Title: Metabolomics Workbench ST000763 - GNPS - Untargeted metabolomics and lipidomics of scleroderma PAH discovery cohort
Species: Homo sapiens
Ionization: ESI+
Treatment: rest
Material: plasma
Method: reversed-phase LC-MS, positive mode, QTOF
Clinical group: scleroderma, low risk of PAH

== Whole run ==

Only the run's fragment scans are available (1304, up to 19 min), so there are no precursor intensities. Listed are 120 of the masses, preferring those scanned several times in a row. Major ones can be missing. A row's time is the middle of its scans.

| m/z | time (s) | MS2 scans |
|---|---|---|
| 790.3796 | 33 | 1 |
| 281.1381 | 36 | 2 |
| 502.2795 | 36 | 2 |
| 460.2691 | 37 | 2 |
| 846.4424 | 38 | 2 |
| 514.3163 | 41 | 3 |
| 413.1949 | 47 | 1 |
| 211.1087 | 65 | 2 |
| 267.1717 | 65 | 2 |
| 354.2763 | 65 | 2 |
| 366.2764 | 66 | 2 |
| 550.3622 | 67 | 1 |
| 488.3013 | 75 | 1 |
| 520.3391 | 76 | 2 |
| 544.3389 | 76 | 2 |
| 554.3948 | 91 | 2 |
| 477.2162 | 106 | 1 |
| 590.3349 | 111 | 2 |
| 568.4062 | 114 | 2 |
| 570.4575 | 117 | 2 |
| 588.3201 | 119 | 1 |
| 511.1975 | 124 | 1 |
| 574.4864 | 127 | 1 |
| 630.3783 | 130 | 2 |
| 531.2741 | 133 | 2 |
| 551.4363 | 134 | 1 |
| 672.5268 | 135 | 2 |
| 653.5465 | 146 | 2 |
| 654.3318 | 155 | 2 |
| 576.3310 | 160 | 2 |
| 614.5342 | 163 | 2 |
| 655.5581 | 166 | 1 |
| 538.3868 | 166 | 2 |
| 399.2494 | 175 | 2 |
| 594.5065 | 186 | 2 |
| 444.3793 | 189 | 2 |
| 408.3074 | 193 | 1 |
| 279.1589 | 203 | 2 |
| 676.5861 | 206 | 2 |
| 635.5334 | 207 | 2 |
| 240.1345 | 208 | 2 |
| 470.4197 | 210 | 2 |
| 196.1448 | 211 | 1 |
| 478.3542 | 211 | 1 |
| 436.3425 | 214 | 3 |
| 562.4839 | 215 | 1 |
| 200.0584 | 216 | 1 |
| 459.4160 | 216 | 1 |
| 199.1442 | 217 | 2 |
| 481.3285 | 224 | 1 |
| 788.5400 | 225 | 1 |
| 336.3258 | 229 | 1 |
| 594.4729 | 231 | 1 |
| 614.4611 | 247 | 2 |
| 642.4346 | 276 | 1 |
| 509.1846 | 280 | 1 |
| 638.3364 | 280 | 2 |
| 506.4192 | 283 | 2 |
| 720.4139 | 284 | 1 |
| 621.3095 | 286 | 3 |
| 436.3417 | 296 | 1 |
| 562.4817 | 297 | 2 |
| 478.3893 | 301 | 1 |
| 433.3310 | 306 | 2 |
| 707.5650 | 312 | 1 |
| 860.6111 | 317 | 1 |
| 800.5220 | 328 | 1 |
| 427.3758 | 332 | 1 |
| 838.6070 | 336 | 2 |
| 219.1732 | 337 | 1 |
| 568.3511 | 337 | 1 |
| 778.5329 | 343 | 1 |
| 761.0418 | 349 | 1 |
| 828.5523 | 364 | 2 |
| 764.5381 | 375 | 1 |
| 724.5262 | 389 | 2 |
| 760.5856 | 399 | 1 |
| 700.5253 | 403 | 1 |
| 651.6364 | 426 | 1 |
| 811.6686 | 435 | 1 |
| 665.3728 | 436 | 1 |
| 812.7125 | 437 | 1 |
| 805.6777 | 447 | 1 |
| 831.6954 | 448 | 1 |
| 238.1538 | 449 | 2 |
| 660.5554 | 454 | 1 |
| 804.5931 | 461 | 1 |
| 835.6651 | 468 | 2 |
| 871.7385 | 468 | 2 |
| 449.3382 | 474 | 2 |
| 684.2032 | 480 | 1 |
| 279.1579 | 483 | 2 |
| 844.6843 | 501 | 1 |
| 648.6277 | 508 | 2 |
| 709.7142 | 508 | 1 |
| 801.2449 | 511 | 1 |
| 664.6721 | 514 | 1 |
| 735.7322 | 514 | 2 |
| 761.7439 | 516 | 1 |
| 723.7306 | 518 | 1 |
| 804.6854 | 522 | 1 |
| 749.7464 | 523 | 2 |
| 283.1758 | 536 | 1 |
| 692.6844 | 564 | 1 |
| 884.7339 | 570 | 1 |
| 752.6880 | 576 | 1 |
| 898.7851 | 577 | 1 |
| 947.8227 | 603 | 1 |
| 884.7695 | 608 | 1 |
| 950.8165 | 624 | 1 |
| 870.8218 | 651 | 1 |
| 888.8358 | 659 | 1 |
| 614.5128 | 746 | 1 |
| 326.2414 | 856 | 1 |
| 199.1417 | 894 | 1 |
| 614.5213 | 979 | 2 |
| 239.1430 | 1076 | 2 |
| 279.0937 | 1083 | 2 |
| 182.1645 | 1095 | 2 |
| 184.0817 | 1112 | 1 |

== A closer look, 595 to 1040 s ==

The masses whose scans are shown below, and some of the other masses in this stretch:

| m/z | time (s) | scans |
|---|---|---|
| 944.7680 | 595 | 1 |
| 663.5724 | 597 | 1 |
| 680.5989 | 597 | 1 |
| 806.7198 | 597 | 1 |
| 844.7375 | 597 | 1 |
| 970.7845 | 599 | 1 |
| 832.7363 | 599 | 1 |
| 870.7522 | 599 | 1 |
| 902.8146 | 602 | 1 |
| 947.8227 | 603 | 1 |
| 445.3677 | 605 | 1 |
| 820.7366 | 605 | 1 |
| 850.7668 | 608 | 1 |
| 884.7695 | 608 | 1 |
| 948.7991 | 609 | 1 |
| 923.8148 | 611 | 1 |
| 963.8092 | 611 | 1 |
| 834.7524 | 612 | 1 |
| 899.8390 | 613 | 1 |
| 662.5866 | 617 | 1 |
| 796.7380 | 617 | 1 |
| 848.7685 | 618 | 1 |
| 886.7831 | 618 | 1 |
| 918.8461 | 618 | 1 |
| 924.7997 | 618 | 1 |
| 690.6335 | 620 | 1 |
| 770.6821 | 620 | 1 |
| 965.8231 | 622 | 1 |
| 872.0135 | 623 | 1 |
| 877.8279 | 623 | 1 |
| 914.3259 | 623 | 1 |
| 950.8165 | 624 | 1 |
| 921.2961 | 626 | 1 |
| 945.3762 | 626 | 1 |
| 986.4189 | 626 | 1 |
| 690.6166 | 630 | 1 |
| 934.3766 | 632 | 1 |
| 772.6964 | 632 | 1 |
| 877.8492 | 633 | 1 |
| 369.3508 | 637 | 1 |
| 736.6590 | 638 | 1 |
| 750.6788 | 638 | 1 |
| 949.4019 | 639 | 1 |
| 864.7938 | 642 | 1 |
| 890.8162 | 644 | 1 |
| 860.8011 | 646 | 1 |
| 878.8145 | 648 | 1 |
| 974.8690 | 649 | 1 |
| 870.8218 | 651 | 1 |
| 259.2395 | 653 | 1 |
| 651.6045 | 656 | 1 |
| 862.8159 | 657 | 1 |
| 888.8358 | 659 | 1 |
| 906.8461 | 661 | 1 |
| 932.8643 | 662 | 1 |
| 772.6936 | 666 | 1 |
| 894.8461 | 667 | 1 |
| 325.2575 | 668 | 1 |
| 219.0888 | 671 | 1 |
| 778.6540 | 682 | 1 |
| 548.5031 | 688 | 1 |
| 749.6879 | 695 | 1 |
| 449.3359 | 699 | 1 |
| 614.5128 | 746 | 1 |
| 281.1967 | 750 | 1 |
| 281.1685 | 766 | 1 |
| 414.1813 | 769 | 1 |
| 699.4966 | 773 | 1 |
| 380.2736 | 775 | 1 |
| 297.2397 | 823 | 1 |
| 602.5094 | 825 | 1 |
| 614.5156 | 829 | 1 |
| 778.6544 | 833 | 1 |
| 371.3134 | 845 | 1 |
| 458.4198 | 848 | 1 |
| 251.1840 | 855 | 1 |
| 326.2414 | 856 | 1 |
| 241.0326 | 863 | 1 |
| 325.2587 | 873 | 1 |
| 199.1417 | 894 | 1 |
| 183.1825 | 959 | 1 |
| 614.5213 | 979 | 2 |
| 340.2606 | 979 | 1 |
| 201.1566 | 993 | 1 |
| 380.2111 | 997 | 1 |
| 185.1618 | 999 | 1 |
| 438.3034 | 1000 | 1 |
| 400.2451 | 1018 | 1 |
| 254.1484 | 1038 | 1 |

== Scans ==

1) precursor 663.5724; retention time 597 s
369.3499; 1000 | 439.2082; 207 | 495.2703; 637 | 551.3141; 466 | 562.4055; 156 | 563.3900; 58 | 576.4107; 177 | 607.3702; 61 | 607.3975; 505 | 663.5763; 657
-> Best ion formula, uncertain: C45H75O3+.

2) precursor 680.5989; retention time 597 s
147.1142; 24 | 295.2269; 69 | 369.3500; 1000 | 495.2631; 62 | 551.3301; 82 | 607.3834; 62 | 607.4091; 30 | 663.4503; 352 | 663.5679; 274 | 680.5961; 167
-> Likely formula C45H74O3 ([M+NH4]+, ion C45H78NO3+). Estimated probability 0.96. Class: Steroids and steroid derivatives.
Peak formulas, by exact mass:
  680.5961: C45H78NO3+ precursor
  663.5679: C45H75O3+ loss of NH3
  369.3500: C27H45+
  295.2269: C18H31O3+
Candidates for C45H74O3 [M+NH4]+, with the chance of each:
  CCCCCc1oc(CCCCCCC(=O)OC2CCC3(C)C(=CCC4C3CCC3(C)C(C(C)CCCC(C)C)CCC43)C2)c(C)c1C, p=0.14
  CCCc1oc(CCCCCCCCC(=O)OC2CCC3(C)C(=CCC4C3CCC3(C)C(C(C)CCCC(C)C)CCC43)C2)c(C)c1C, p=0.10
  none of these, p=0.76

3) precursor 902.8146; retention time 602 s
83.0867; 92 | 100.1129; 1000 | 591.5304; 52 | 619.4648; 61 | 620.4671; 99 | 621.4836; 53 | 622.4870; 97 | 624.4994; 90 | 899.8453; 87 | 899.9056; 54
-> Best ion formula, uncertain: C57H108NO6+. Estimated probability 0.78.
Peak formulas, by exact mass:
  83.0867: C6H11+

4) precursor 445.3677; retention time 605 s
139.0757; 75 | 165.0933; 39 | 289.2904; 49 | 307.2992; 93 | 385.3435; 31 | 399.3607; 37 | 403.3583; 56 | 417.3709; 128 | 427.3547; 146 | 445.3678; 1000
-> The ion is C29H49O3+. A better scan would help confirm this. Estimated probability 0.94.
Peak formulas, by exact mass:
  445.3678: C29H49O3+ precursor
  427.3547: C29H47O2+ loss of H2O
  417.3709: C28H49O2+ loss of CO
  403.3583: C27H47O2+ loss of C2H2O
  399.3607: C28H47O+ loss of CH2O2
  307.2992: C21H39O+ loss of C8H10O2
  289.2904: C21H37+ loss of C8H12O3
  139.0757: C8H11O2+

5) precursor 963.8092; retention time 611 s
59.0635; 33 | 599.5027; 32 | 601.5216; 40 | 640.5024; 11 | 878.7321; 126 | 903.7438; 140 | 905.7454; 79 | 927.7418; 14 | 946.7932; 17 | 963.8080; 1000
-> Best ion formula, uncertain: C61H107N2O6+. This ion alone may not settle the call. Estimated probability 0.76.
Peak formulas, by exact mass:
  963.8080: C61H107N2O6+ precursor
  946.7932: C61H104NO6+ loss of NH3
  905.7454: C58H99NO6+•
  903.7438: C59H99O6+ loss of C2H8N2
  601.5216: C39H69O4+

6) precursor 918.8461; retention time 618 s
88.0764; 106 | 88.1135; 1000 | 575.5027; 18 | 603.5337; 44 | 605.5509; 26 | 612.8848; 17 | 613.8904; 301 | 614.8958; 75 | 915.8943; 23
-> Best ion formula, uncertain: C58H112NO6+.

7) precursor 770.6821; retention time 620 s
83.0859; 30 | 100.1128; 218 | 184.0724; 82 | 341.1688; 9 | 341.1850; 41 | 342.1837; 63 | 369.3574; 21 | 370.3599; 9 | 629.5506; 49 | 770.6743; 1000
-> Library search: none. No confident formula. Fragments with one fitting formula: 100.1128 C6H14N+, 83.0859 C6H11+.

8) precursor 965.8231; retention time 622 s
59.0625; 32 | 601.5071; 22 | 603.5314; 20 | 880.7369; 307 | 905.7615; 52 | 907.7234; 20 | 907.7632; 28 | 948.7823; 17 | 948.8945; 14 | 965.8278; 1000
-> Best ion formula, uncertain: C61H109N2O6+. This ion alone may not settle the call. Estimated probability 0.85.
Peak formulas, by exact mass:
  965.8278: C61H109N2O6+ precursor
  905.7615: C59H101O6+ loss of C2H8N2
  880.7369: C56H98NO6+ loss of C5H11N

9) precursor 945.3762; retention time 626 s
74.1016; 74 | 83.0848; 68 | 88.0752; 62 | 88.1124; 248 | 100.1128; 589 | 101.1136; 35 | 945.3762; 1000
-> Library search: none. No confident formula. Fragments with one fitting formula: 100.1128 C6H14N+, 88.1124 C5H14N+, 88.0752 C4H10NO+, 83.0848 C6H11+.

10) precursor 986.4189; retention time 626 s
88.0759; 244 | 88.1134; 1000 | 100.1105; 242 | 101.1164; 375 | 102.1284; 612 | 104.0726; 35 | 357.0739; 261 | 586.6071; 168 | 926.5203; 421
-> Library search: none. No confident formula. Fragments with one fitting formula: 102.1284 C6H16N+, 88.0759 C4H10NO+.

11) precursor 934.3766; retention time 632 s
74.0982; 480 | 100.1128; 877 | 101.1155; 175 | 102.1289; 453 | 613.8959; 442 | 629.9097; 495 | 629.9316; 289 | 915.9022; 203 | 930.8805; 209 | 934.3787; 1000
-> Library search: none. No confident formula. Fragments with one fitting formula: 102.1289 C6H16N+, 100.1128 C6H14N+.

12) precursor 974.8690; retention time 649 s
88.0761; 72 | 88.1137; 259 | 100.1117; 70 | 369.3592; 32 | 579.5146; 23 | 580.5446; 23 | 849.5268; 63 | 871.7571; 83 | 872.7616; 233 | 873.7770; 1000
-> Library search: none. No confident formula. Fragments with one fitting formula: 100.1117 C6H14N+, 88.0761 C4H10NO+.

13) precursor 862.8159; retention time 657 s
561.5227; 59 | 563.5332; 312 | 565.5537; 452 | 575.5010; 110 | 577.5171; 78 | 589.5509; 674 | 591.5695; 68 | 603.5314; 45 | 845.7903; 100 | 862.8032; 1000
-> The ion is C55H108NO5+. A better scan would help confirm this.

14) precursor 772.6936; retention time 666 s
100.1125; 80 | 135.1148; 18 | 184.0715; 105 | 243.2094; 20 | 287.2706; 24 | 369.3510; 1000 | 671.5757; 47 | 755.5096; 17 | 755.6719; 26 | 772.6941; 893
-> Likely the lipid CE 26:5 (C53H86O2, [M+NH4]+). Estimated probability 0.72.
Peak formulas, by exact mass:
  772.6941: C53H90NO2+ precursor
  671.5757: C47H75O2+ loss of C6H15N
  369.3510: C27H45+

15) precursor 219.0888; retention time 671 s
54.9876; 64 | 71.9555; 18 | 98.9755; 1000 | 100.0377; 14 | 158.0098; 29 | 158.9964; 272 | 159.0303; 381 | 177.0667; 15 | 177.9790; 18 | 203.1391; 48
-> Reads as metal adduct ion. Estimated probability 0.71.

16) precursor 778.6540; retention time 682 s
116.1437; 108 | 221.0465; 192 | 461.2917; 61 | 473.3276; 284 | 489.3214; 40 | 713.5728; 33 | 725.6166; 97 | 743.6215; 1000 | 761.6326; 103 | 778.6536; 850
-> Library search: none. No confident formula. Mass differences fit NH3 to 761.6326, H2O + NH3 to 743.6215. Fragments with one fitting formula: 116.1437 C7H18N+.

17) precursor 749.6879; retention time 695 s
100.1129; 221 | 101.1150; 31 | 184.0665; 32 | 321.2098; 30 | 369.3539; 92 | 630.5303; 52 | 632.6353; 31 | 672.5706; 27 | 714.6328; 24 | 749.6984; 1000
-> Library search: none. No confident formula. Fragments with one fitting formula: 100.1129 C6H14N+.

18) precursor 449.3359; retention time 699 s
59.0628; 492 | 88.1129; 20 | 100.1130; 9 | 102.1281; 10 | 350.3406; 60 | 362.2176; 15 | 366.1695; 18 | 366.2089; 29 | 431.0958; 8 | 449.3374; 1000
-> Best ion formula, uncertain: C29H46NaO2+. This ion alone may not settle the call.

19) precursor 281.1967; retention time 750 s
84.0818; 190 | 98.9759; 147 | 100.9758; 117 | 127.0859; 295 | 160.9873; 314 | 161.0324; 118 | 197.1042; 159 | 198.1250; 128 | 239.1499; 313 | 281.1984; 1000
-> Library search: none. No confident formula. Mass differences fit C3H6 to 239.1499. Fragments with one fitting formula: 84.0818 C5H10N+. Commonly read as 84.0818 (lysine or pipecolate immonium), though other structures fit.

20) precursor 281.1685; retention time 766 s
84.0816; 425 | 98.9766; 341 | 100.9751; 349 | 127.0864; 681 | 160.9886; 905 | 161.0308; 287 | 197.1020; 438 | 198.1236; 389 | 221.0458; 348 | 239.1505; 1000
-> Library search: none. No confident formula. Fragments with one fitting formula: 84.0816 C5H10N+. Commonly read as 84.0816 (lysine or pipecolate immonium), though other structures fit.

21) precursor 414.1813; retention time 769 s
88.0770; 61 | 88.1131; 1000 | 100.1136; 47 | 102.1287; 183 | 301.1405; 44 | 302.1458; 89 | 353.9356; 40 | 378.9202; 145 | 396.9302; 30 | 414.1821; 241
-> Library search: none. No confident formula. Fragments with one fitting formula: 102.1287 C6H16N+, 88.1131 C5H14N+.

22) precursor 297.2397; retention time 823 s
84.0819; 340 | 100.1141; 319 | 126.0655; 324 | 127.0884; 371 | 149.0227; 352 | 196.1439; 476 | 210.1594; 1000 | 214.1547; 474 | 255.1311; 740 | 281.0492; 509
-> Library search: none. No confident formula. Fragments with one fitting formula: 84.0819 C5H10N+. Commonly read as 84.0819 (lysine or pipecolate immonium), though other structures fit.

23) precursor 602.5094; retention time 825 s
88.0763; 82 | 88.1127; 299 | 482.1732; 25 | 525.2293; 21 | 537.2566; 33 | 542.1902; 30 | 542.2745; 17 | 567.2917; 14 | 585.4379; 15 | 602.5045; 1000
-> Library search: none. Ranked ion formulas (unconfirmed): C38H68NO4+ 0.14. Fragments with one fitting formula: 88.1127 C5H14N+, 88.0763 C4H10NO+.

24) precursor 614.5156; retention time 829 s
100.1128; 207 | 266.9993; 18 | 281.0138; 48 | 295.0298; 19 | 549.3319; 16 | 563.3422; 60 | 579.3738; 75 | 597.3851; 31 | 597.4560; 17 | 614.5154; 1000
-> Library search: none. No confident formula. Fragments with one fitting formula: 100.1128 C6H14N+.

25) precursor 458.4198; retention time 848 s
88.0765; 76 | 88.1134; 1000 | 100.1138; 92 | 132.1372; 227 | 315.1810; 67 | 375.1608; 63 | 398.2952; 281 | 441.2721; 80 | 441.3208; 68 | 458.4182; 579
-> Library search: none. No confident formula. Fragments with one fitting formula: 132.1372 C7H18NO+, 88.0765 C4H10NO+.

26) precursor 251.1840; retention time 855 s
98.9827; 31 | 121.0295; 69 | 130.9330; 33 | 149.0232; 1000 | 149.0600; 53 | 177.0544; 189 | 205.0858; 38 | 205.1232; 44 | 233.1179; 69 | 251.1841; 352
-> Best ion formula, uncertain: C12H27O5+. This spectrum alone may not be enough to confirm it. Much of the strong signal is not assigned to this ion.

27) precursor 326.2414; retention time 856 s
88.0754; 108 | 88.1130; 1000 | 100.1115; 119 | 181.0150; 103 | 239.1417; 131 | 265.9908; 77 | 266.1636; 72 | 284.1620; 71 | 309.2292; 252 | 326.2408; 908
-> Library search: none. No confident formula. Fragments with one fitting formula: 100.1115 C6H14N+, 88.1130 C5H14N+, 88.0754 C4H10NO+.

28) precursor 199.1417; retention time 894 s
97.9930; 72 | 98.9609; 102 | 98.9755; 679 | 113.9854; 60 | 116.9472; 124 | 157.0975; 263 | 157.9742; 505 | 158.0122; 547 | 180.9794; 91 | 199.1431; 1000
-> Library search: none. No confident formula.

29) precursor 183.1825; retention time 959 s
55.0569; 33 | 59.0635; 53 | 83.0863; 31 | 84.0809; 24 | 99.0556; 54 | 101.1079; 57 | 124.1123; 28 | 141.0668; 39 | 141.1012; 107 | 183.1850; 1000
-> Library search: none. No confident formula.

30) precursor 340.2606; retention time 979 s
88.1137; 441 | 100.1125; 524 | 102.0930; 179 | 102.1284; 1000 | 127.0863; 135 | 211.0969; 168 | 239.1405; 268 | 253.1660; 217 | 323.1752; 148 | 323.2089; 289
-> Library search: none. No confident formula. Fragments with one fitting formula: 102.1284 C6H16N+, 100.1125 C6H14N+.

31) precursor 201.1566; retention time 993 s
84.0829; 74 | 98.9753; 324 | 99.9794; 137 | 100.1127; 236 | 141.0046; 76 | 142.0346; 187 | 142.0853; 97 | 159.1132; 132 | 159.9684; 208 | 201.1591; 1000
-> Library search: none. No confident formula.

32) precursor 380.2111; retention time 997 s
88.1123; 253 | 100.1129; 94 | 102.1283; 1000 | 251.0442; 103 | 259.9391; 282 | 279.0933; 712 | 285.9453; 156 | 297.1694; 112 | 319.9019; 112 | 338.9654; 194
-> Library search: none. No confident formula. Fragments with one fitting formula: 102.1283 C6H16N+, 100.1129 C6H14N+, 88.1123 C5H14N+.

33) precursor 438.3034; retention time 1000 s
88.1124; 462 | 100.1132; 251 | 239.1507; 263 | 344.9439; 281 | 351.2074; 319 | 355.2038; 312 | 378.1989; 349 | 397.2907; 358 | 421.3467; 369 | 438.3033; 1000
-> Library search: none. No confident formula. Fragments with one fitting formula: 100.1132 C6H14N+, 88.1124 C5H14N+.

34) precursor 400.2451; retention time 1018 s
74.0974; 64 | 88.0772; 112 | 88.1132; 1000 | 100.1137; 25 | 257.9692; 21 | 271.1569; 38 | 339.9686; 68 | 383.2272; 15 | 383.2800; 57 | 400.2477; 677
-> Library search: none. Ranked ion formulas (unconfirmed): C24H34NO4+ 0.14. Fragments with one fitting formula: 88.1132 C5H14N+, 74.0974 C4H12N+.

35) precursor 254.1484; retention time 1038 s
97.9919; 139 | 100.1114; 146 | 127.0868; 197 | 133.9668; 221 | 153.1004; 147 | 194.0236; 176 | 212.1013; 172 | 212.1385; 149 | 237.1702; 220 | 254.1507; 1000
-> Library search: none. No confident formula. Mass differences fit C2H2O to 212.1385, C3H6 to 212.1013. Fragments with one fitting formula: 100.1114 C6H14N+.

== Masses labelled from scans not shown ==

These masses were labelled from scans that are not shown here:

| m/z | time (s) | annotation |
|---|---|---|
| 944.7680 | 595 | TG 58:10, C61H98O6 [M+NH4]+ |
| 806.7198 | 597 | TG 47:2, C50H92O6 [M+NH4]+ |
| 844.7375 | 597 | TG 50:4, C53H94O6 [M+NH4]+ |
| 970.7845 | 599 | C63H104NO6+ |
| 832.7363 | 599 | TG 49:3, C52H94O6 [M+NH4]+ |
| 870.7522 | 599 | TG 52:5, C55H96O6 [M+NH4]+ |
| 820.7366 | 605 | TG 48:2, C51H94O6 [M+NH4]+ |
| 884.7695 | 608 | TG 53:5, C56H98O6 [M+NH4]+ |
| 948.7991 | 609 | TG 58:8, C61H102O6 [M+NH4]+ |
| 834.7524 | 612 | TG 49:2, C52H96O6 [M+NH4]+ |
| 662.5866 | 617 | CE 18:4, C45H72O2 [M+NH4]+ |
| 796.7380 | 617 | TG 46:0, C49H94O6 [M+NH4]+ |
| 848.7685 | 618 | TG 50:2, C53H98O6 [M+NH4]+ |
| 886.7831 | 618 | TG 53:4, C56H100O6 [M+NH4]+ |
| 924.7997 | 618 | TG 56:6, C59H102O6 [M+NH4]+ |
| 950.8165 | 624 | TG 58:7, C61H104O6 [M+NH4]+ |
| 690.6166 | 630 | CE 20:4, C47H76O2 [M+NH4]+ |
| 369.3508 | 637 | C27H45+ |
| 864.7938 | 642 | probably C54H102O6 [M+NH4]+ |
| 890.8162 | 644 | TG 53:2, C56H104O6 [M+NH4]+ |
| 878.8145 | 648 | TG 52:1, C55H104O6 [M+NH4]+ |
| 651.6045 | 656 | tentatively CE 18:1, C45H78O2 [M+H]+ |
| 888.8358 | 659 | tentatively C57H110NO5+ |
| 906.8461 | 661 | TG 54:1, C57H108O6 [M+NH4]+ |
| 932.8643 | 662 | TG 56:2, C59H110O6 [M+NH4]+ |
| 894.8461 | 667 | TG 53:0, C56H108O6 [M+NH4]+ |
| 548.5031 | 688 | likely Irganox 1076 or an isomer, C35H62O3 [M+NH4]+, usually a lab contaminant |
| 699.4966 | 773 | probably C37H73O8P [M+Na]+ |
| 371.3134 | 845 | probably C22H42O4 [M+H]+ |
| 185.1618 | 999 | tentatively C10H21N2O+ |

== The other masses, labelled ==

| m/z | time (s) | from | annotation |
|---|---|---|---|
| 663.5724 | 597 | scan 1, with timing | probably [M+H]+ of the molecule that gives 680.5989 (C45H74O3) |
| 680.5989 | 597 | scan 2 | probably C45H74O3 [M+NH4]+ |
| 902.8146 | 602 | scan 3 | tentatively C57H108NO6+ |
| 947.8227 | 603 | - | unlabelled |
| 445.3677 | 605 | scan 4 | probably C29H49O3+ |
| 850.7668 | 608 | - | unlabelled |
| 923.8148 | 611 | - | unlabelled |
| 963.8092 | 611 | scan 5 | tentatively C61H107N2O6+ |
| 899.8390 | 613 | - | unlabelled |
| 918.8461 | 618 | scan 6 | tentatively C58H112NO6+ |
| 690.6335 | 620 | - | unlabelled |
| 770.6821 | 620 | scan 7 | unlabelled |
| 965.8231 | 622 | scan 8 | tentatively C61H109N2O6+ |
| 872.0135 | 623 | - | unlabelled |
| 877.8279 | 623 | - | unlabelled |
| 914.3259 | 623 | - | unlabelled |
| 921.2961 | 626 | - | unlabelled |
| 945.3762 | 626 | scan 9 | unlabelled |
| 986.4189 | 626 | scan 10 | unlabelled |
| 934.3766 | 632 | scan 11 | unlabelled |
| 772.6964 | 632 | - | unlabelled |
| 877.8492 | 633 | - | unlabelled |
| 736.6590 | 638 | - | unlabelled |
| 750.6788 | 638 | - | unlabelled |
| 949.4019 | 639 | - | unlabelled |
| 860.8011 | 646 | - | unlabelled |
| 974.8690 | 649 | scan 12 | unlabelled |
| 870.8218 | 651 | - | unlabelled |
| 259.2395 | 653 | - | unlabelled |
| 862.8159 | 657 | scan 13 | probably C55H108NO5+ |
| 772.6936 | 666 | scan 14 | likely CE 26:5, C53H86O2 [M+NH4]+ |
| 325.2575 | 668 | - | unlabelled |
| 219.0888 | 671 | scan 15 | probably a metal adduct ion |
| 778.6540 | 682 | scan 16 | unlabelled |
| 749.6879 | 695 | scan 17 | unlabelled |
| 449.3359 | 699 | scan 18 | tentatively C29H46NaO2+ |
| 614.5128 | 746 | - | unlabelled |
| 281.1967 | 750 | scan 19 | unlabelled |
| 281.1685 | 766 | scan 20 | unlabelled |
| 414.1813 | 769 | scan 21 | unlabelled |
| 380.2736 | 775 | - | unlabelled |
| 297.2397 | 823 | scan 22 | unlabelled |
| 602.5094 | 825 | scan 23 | unlabelled |
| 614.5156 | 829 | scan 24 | unlabelled |
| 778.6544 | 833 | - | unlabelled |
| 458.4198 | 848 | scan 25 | unlabelled |
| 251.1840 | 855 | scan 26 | tentatively C12H27O5+ (the spectrum may be mixed) |
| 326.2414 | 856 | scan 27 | unlabelled |
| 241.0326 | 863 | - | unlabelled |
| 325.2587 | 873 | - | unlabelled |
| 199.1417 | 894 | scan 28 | unlabelled |
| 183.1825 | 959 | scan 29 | unlabelled |
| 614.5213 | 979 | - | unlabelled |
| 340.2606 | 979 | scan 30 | unlabelled |
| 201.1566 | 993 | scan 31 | unlabelled |
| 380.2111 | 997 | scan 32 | unlabelled |
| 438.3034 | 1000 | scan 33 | unlabelled |
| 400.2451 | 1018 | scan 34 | unlabelled |
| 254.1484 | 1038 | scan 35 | unlabelled |

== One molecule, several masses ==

- At 597 s, 2 masses probably come from one molecule, C45H74O3: 680.5989 [M+NH4]+ and 663.5724 [M+H]+.